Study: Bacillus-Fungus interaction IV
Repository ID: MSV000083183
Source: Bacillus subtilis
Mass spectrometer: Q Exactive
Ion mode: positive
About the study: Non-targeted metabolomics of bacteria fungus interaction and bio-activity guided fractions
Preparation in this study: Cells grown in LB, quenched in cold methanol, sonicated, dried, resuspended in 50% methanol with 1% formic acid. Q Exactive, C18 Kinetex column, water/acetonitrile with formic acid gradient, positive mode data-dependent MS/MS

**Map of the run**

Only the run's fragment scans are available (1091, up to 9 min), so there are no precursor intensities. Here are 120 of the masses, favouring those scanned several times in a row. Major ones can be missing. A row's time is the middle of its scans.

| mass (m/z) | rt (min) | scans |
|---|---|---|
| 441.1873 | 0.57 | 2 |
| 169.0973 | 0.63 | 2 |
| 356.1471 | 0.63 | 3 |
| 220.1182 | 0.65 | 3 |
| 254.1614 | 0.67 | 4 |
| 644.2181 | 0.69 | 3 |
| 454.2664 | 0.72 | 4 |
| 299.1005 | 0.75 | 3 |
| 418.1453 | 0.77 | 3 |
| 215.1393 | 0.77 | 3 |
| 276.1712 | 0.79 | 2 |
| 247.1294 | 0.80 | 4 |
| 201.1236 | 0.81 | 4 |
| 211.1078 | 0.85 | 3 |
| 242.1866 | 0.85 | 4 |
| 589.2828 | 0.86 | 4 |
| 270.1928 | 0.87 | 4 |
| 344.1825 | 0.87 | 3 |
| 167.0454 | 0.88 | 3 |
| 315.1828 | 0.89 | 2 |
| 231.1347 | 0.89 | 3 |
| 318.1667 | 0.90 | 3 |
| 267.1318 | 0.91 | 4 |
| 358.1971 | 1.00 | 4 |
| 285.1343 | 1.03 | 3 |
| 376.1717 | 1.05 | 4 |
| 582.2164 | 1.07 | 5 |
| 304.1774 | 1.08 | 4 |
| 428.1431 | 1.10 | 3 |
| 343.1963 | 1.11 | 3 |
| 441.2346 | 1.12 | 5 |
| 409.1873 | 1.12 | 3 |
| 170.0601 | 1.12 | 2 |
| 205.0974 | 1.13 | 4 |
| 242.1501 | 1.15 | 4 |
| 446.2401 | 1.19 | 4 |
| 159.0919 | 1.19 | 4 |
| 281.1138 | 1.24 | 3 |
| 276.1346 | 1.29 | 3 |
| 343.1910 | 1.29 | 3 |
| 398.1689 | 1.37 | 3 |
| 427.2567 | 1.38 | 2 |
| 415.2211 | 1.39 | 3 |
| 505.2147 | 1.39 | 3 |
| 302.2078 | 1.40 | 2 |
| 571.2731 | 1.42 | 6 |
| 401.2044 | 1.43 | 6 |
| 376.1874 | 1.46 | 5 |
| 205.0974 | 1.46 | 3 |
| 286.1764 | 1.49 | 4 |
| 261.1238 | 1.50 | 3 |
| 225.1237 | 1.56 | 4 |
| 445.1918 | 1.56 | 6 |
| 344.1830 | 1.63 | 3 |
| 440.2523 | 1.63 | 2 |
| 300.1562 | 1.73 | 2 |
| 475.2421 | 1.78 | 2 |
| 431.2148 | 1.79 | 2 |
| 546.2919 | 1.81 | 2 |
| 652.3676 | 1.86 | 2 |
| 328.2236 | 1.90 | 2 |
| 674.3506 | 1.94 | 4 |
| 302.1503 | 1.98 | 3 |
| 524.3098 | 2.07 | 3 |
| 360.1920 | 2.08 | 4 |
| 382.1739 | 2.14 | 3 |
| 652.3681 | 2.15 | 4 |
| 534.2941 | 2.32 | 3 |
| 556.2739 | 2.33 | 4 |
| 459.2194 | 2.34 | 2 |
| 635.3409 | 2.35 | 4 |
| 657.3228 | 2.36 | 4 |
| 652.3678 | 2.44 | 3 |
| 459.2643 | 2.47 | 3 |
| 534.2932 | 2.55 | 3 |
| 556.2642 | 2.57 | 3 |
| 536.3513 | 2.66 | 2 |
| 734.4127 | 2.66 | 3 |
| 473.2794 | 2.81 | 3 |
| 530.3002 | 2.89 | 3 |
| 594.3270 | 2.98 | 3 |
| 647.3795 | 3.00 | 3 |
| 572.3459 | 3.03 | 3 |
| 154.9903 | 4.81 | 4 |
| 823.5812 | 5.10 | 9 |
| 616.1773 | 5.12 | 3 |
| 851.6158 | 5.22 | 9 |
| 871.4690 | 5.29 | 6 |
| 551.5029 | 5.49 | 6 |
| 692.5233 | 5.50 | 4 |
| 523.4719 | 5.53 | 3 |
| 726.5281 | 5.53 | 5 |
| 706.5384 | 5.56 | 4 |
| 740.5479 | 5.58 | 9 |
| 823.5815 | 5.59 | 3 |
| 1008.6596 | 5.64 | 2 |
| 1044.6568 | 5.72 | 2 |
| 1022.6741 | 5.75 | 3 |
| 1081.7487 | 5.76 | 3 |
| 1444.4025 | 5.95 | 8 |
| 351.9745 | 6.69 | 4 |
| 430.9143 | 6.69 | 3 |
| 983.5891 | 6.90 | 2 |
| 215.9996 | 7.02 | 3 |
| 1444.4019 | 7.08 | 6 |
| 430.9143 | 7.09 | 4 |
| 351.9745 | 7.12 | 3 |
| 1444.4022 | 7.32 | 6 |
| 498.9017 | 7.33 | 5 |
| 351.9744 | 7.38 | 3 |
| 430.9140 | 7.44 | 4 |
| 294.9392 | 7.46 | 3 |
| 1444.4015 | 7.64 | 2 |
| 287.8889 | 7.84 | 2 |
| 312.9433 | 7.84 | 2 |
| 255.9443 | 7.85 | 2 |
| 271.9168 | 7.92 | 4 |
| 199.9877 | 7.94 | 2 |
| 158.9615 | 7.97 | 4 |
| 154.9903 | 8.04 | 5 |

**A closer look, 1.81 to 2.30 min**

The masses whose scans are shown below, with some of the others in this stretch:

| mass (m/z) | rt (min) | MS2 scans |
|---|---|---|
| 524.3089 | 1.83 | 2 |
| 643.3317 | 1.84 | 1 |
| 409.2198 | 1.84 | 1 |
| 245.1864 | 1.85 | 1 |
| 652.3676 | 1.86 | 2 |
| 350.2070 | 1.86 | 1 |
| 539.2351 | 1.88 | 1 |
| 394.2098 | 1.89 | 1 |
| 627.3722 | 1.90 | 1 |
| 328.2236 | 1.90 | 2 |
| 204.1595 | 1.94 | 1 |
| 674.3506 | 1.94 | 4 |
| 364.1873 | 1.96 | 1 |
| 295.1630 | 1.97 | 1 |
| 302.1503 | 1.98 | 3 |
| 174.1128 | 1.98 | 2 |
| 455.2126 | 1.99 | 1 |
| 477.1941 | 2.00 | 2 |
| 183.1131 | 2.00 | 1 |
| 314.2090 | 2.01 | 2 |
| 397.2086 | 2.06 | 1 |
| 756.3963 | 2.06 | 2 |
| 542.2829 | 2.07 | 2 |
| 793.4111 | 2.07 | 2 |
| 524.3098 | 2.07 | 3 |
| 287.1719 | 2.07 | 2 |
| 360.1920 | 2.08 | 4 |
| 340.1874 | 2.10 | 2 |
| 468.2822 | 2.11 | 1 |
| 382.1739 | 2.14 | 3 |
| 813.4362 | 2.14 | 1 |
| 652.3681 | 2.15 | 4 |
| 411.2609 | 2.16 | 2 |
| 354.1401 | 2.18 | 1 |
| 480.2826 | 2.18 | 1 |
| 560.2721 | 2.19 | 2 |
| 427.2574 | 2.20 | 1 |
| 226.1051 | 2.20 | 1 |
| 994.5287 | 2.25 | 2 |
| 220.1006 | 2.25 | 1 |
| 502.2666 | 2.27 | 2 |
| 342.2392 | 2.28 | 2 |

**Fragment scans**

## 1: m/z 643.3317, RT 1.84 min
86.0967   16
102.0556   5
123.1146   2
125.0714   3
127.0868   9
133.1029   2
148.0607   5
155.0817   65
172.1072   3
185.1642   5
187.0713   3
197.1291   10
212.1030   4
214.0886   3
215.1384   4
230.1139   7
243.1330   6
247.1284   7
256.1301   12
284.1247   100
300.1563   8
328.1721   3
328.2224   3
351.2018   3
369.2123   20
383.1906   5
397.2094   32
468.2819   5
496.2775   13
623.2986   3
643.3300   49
Ion C28H47N6O11+, likely [M+H]+ of C28H46N6O11; structure open. (p = 0.99). Likely class: Polypeptides.
Annotated peaks:
  86.0967 C5H12N+
  102.0556 C4H8NO2+
  127.0868 C6H11N2O+
  148.0607 C5H10NO4+
  155.0817 C7H11N2O2+
  185.1642 C10H21N2O+
  197.1291 C10H17N2O2+
  230.1139 C9H16N3O4+
  247.1284 C10H19N2O5+
  256.1301 C11H18N3O4+
  284.1247 C12H18N3O5+
  300.1563 C13H22N3O5+
  643.3300 precursor

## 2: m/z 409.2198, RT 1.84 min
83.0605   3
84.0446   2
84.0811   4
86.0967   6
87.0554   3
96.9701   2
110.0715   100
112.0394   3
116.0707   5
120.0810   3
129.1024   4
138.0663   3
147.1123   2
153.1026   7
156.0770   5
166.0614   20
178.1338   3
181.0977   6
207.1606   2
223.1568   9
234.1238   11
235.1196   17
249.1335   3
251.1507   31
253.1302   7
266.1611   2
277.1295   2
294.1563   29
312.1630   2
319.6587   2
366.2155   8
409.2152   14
Ion C18H29N6O5+, likely [M+H]+ of C18H28N6O5; structure open. (p = 0.99).
Chance of each structure for C18H28N6O5 [M+H]+:
  CC(C)CC(NC(N)=O)C(=O)NC(Cc1cnc[nH]1)C(=O)N1CCCC1C(=O)O (in silico) (13%)
  other (87%)
Annotated peaks:
  86.0967 C5H12N+
  110.0715 C5H8N3+
  116.0707 C5H10NO2+
  129.1024 C6H13N2O+
  153.1026 C8H13N2O+
  156.0770 C6H10N3O2+
  166.0614 C7H8N3O2+
  181.0977 C9H13N2O2+
  234.1238 C12H16N3O2+
  235.1196 C11H15N4O2+
  251.1507 C12H19N4O2+
  253.1302 C11H17N4O3+
  294.1563 C13H20N5O3+
  366.2155 C17H28N5O4+ (HNCO lost)
  409.2152 precursor

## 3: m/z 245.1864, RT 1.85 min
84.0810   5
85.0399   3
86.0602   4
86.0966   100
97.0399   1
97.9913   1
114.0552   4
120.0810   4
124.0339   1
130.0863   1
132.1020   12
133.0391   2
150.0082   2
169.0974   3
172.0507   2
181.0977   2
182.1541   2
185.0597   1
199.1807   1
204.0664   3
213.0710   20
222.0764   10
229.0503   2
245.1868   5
Ion C12H25N2O3+, likely [M+H]+ of C12H24N2O3; structure open. (p = 0.94). Likely class: Carboxylic acids and derivatives.
Chance of each structure for C12H24N2O3 [M+H]+:
  Leucylleucine, CC(C)CC(N)C(=O)NC(CC(C)C)C(=O)O (22%)
  H-Leu-Ile-OH, CCC(C)C(NC(=O)C(N)CC(C)C)C(=O)O (10%)
  other (68%)
Annotated peaks:
  84.0810 C5H10N+
  86.0966 C5H12N+
  132.1020 C6H14NO2+
  245.1868 precursor

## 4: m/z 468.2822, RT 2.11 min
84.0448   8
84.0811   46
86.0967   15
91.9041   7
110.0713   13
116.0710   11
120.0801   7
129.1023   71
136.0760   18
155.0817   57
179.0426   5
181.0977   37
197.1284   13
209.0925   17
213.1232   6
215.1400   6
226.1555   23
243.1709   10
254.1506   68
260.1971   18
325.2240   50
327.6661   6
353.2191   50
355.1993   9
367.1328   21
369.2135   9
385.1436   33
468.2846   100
Ion C22H38N5O6+, likely [M+H]+ of C22H37N5O6; structure open. (p = 0.93).
Chance of each structure for C22H37N5O6 [M+H]+:
  CC(C)C(NC(=O)C1CCCN1C(=O)CN)C(=O)NC(C(=O)N1CCCC1C(=O)O)C(C)C (in silico) (12%)
  CC(C)C(N)C(=O)N1CCCC1C(=O)NCC(=O)NC(C(=O)N1CCCC1C(=O)O)C(C)C (9%)
  other (79%)
Annotated peaks:
  84.0448 C4H6NO+
  84.0811 C5H10N+
  86.0967 C5H12N+
  110.0713 C5H8N3+
  116.0710 C5H10NO2+
  120.0801 C8H10N+
  129.1023 C6H13N2O+
  136.0760 C8H10NO+
  155.0817 C7H11N2O2+
  181.0977 C9H13N2O2+
  197.1284 C10H17N2O2+
  209.0925 C10H13N2O3+
  213.1232 C10H17N2O3+
  215.1400 C10H19N2O3+
  226.1555 C11H20N3O2+
  243.1709 C12H23N2O3+
  254.1506 C12H20N3O3+
  260.1971 C12H26N3O3+
  325.2240 C16H29N4O3+
  353.2191 C17H29N4O4+
  369.2135 C17H29N4O5+ (C5H9NO lost)
  468.2846 precursor

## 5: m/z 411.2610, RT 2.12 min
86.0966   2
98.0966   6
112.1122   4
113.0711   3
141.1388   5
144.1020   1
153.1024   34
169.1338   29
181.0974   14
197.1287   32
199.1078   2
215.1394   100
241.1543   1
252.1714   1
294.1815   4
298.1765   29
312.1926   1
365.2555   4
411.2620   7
Ion C20H35N4O5+, likely [M+H]+ of C20H34N4O5; structure open. (p = 0.96). Likely class: Polypeptides.
Annotated peaks:
  98.0966 C6H12N+
  112.1122 C7H14N+
  141.1388 C8H17N2+
  153.1024 C8H13N2O+
  169.1338 C9H17N2O+
  181.0974 C9H13N2O2+
  197.1287 C10H17N2O2+
  215.1394 C10H19N2O3+
  298.1765 C14H24N3O4+
  411.2620 precursor

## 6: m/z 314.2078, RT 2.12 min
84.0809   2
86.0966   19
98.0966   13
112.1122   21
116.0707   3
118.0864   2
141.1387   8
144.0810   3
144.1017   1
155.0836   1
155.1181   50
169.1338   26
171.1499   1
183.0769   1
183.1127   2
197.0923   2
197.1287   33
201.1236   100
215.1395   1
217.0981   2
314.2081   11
Ion C15H28N3O4+, likely [M+H]+ of C15H27N3O4; structure open. (p = 0.70). Likely class: Carboxylic acids and derivatives.
Annotated peaks:
  86.0966 C5H12N+
  98.0966 C6H12N+
  112.1122 C7H14N+
  141.1387 C8H17N2+
  155.1181 C8H15N2O+
  169.1338 C9H17N2O+
  197.1287 C10H17N2O2+
  201.1236 C9H17N2O3+
  314.2081 precursor

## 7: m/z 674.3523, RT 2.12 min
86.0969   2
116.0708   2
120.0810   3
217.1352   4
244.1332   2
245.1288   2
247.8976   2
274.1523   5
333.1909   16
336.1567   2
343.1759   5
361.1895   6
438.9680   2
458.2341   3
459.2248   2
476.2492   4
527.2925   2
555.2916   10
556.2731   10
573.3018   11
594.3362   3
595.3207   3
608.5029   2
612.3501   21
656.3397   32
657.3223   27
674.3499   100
Ion formula probably C30H49N7NaO9+. (p = 0.64).
Annotated peaks:
  86.0969 C5H12N+
  116.0708 C5H10NO2+
  120.0810 C8H10N+
  244.1332 C15H18NO2+
  245.1288 C14H17N2O2+
  361.1895 C21H26N2NaO2+
  459.2248 C23H31N4O6+
  527.2925 C24H44N2NaO9+
  595.3207 C29H44N6NaO6+ (CH5NO3 lost)
  612.3501 C29H47N7NaO6+ (CH2O3 lost)
  656.3397 C30H47N7NaO8+ (H2O lost)
  657.3223 C30H46N6NaO9+ (NH3 lost)
  674.3499 precursor

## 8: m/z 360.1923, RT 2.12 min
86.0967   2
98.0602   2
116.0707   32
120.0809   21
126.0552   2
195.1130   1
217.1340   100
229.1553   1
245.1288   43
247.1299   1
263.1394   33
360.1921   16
Likely Pro-Phe-Pro, O=C(NC(Cc1ccccc1)C(=O)N1CCCC1C(=O)O)C1CCCN1 or a close isomer (C19H25N3O4, [M+H]+). (p = 0.74). Likely class: Polypeptides.
Annotated peaks:
  116.0707 C5H10NO2+
  120.0809 C8H10N+
  217.1340 C13H17N2O+
  245.1288 C14H17N2O2+
  263.1394 C14H19N2O3+ (C5H7NO lost)
  360.1921 precursor

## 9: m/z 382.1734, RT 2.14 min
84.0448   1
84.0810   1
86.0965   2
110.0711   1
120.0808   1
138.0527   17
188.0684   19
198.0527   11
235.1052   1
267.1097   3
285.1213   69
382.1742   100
Appears at about the same time as scan 8, and together they fit one molecule, C19H25N3O4, as [M+H]+ there and [M+Na]+ here. Likely Pro-Phe-Pro, O=C(NC(Cc1ccccc1)C(=O)N1CCCC1C(=O)O)C1CCCN1 or a close isomer (C19H25N3O4, [M+Na]+). (p = 0.72). Likely class: Polypeptides.
Annotated peaks:
  138.0527 C5H9NNaO2+
  188.0684 C9H11NNaO2+
  198.0527 C10H9NNaO2+
  267.1097 C14H16N2NaO2+
  285.1213 C14H18N2NaO3+ (C5H7NO lost)
  382.1742 precursor

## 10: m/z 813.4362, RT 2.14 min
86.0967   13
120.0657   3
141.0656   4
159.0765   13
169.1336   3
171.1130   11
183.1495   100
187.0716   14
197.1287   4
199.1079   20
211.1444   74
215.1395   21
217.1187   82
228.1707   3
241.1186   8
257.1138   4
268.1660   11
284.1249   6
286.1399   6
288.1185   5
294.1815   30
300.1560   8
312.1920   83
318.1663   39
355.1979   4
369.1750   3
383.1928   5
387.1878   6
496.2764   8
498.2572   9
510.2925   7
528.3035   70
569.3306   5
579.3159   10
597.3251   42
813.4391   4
Ion C36H61N8O13+, likely [M+H]+ of C36H60N8O13; structure open. (p = 0.96).
Annotated peaks:
  86.0967 C5H12N+
  159.0765 C6H11N2O3+
  171.1130 C8H15N2O2+
  183.1495 C10H19N2O+
  187.0716 C7H11N2O4+
  197.1287 C10H17N2O2+
  199.1079 C9H15N2O3+
  211.1444 C11H19N2O2+
  215.1395 C10H19N2O3+
  217.1187 C9H17N2O4+
  241.1186 C11H17N2O4+
  268.1660 C13H22N3O3+
  288.1185 C11H18N3O6+
  294.1815 C15H24N3O3+
  813.4391 precursor

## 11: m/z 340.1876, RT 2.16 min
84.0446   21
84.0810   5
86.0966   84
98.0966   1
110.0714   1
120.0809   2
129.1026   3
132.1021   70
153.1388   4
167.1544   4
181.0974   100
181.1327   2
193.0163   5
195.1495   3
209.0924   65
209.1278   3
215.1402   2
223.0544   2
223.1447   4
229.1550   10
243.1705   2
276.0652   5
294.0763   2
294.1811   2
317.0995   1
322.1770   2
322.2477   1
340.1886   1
Ion C16H26N3O5+, likely [M+H]+ of C16H25N3O5; structure open. (p = 0.73).
Chance of each structure for C16H25N3O5 [M+H]+:
  CC(C)CC(NC(=O)C1CCCN1C(=O)C1CCC(=O)N1)C(=O)O (in silico) (8%)
  CCC(C)C(NC(=O)C1CCCN1C(=O)C1CCC(=O)N1)C(=O)O (in silico) (6%)
  other (86%)
Annotated peaks:
  84.0446 C4H6NO+
  84.0810 C5H10N+
  86.0966 C5H12N+
  132.1021 C6H14NO2+
  167.1544 C10H19N2+
  181.0974 C9H13N2O2+
  209.0924 C10H13N2O3+
  229.1550 C11H21N2O3+
  340.1886 precursor

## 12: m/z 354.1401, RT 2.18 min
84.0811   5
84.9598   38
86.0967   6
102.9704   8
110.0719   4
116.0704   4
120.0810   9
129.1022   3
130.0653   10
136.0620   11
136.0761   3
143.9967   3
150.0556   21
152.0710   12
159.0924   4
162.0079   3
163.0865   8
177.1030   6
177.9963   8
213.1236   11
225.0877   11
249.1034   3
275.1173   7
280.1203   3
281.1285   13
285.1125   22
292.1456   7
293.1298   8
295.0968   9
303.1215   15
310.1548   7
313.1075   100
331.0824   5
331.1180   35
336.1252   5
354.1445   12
By mass alone: 152.0710 C8H10NO2+, 130.0653 C9H8N+, 120.0810 C8H10N+, 86.0967 C5H12N+, 84.0811 C5H10N+.

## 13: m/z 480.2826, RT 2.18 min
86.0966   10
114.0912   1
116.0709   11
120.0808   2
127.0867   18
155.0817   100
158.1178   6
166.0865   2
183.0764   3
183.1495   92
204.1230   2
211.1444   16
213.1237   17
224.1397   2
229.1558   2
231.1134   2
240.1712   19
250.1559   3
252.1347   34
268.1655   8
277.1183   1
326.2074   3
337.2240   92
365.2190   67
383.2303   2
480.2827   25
Tentatively CCC(C)C(NC(=O)C1CCCN1C(=O)CNC(=O)C1CCCN1)C(=O)N1CCCC1C(=O)O or a related isomer (C23H37N5O6, [M+H]+). (p = 0.57). Likely class: Polypeptides.
Annotated peaks:
  86.0966 C5H12N+
  116.0709 C5H10NO2+
  127.0867 C6H11N2O+
  155.0817 C7H11N2O2+
  158.1178 C8H16NO2+
  183.1495 C10H19N2O+
  211.1444 C11H19N2O2+
  213.1237 C10H17N2O3+
  240.1712 C12H22N3O2+
  252.1347 C12H18N3O3+
  268.1655 C13H22N3O3+
  337.2240 C17H29N4O3+
  365.2190 C18H29N4O4+
  480.2827 precursor

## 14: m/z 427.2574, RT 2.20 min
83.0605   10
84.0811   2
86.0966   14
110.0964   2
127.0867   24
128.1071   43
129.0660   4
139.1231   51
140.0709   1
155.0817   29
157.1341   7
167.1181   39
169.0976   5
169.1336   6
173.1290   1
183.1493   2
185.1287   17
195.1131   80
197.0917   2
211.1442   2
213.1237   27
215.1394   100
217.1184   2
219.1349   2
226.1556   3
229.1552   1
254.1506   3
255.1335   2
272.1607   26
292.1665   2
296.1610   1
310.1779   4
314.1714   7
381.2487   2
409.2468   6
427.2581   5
Ion C20H35N4O6+, likely [M+H]+ of C20H34N4O6; structure open. (p = 0.82).
Annotated peaks:
  83.0605 C4H7N2+
  86.0966 C5H12N+
  127.0867 C6H11N2O+
  128.1071 C7H14NO+
  139.1231 C8H15N2+
  155.0817 C7H11N2O2+
  157.1341 C8H17N2O+
  167.1181 C9H15N2O+
  169.0976 C8H13N2O2+
  169.1336 C9H17N2O+
  185.1287 C9H17N2O2+
  195.1131 C10H15N2O2+
  213.1237 C10H17N2O3+
  215.1394 C10H19N2O3+
  272.1607 C12H22N3O4+
  314.1714 C14H24N3O5+
  409.2468 C20H33N4O5+ (H2O lost)
  427.2581 precursor

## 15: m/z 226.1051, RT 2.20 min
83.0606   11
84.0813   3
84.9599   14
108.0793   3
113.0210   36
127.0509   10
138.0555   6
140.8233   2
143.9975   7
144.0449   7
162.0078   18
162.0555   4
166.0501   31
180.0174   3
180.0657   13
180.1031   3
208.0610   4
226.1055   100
The ion is C9H17NNaO4+. Another ion of the same compound would help confirm this.

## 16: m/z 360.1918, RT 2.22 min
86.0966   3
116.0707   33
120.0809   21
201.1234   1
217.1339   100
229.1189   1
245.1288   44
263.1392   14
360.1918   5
Likely Pro-Phe-Pro, O=C(NC(Cc1ccccc1)C(=O)N1CCCC1C(=O)O)C1CCCN1 or a close isomer (C19H25N3O4, [M+H]+). (p = 0.74). Likely class: Polypeptides.
Annotated peaks:
  116.0707 C5H10NO2+
  120.0809 C8H10N+
  217.1339 C13H17N2O+
  245.1288 C14H17N2O2+
  263.1392 C14H19N2O3+ (C5H7NO lost)
  360.1918 precursor

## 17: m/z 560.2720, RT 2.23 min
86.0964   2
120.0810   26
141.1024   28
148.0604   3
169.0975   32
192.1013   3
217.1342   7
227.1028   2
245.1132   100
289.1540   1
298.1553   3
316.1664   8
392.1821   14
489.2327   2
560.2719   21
Likely CC(N)C(=O)N1CCCC1C(=O)NC(Cc1ccccc1)C(=O)N1CCCC1C(=O)NC(CCC(=O)O)C(=O)O or a close isomer (C27H37N5O8, [M+H]+). (p = 0.77). Likely class: Polypeptides.
Annotated peaks:
  120.0810 C8H10N+
  141.1024 C7H13N2O+
  169.0975 C8H13N2O2+
  217.1342 C13H17N2O+
  245.1132 C10H17N2O5+
  316.1664 C17H22N3O3+
  392.1821 C19H26N3O6+
  560.2719 precursor

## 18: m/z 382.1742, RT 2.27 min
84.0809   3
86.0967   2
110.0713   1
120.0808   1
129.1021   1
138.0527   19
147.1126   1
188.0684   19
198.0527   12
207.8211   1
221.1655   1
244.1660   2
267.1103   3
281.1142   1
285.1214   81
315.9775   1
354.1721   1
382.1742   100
Appears at about the same time as scan 8, and the two masses fit one molecule, C19H25N3O4, as [M+H]+ there and [M+Na]+ here. Likely Pro-Phe-Pro, O=C(NC(Cc1ccccc1)C(=O)N1CCCC1C(=O)O)C1CCCN1 or a close isomer (C19H25N3O4, [M+Na]+). (p = 0.71). Likely class: Polypeptides.
Annotated peaks:
  84.0809 C5H10N+
  138.0527 C5H9NNaO2+
  188.0684 C9H11NNaO2+
  198.0527 C10H9NNaO2+
  267.1103 C14H16N2NaO2+
  285.1214 C14H18N2NaO3+ (C5H7NO lost)
  382.1742 precursor

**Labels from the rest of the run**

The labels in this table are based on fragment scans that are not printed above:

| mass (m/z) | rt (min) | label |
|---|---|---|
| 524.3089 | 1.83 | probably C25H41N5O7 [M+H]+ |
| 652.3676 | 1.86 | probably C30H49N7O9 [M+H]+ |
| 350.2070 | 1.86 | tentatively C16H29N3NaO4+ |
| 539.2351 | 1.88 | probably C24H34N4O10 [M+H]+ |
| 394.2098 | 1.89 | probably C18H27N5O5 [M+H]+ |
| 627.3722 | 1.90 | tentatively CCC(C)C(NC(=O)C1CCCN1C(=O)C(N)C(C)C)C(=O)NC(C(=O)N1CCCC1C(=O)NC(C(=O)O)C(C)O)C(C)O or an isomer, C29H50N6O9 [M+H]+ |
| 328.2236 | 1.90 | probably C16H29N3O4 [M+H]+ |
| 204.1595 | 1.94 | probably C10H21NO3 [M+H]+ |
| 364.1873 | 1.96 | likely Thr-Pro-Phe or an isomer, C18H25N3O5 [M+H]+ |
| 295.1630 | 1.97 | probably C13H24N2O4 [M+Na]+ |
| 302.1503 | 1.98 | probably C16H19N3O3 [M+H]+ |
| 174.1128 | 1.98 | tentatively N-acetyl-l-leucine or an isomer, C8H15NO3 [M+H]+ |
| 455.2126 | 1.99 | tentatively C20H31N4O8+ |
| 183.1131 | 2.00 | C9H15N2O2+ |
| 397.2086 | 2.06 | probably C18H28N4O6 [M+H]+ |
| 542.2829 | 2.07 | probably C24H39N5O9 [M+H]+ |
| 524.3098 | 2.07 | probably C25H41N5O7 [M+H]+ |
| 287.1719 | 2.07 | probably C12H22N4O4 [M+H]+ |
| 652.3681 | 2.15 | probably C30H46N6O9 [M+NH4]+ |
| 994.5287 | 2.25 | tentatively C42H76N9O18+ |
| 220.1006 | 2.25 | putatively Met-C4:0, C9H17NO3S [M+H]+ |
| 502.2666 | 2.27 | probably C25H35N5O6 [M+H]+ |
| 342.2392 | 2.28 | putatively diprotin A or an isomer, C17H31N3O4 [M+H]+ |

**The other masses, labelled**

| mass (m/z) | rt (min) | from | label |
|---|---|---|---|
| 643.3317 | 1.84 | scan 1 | probably C28H46N6O11 [M+H]+ |
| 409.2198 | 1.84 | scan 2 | probably C18H28N6O5 [M+H]+ |
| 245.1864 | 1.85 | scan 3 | probably C12H24N2O3 [M+H]+ |
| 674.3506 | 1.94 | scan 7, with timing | probably [M+Na]+ of the molecule that gives 652.3676 (C30H49N7O9) |
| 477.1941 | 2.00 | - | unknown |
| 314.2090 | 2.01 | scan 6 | probably C15H27N3O4 [M+H]+ |
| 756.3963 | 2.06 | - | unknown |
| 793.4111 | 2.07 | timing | probably [2M+H]+ of the molecule that gives 397.2086 (C18H28N4O6) |
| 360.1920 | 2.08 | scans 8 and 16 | likely Pro-Phe-Pro or an isomer, C19H25N3O4 [M+H]+ |
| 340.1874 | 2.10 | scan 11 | probably C16H25N3O5 [M+H]+ |
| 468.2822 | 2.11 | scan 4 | probably C22H37N5O6 [M+H]+ |
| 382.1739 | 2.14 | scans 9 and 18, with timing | probably [M+Na]+ of the molecule that gives 360.1920 (likely Pro-Phe-Pro or an isomer) |
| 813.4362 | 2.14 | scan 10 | probably C36H60N8O13 [M+H]+ |
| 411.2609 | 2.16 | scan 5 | probably C20H34N4O5 [M+H]+ |
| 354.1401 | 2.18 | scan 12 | unknown |
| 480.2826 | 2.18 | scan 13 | tentatively CCC(C)C(NC(=O)C1CCCN1C(=O)CNC(=O)C1CCCN1)C(=O)N1CCCC1C(=O)O or an isomer, C23H37N5O6 [M+H]+ |
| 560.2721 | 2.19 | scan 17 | likely CC(N)C(=O)N1CCCC1C(=O)NC(Cc1ccccc1)C(=O)N1CCCC1C(=O)NC(CCC(=O)O)C(=O)O or an isomer, C27H37N5O8 [M+H]+ |
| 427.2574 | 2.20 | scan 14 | probably C20H34N4O6 [M+H]+ |
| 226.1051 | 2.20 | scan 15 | probably C9H17NNaO4+ |

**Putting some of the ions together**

- At 1.86 min, 2 masses probably come from one molecule, C30H49N7O9: 652.3676 [M+H]+ and 674.3506 [M+Na]+.
- At 2.06 min, 2 masses probably come from one molecule, C18H28N4O6: 397.2086 [M+H]+ and 793.4111 [2M+H]+.
- At 2.08 min, 2 masses probably come from one molecule, likely Pro-Phe-Pro or an isomer (C19H25N3O4): 360.1920 [M+H]+ and 382.1739 [M+Na]+.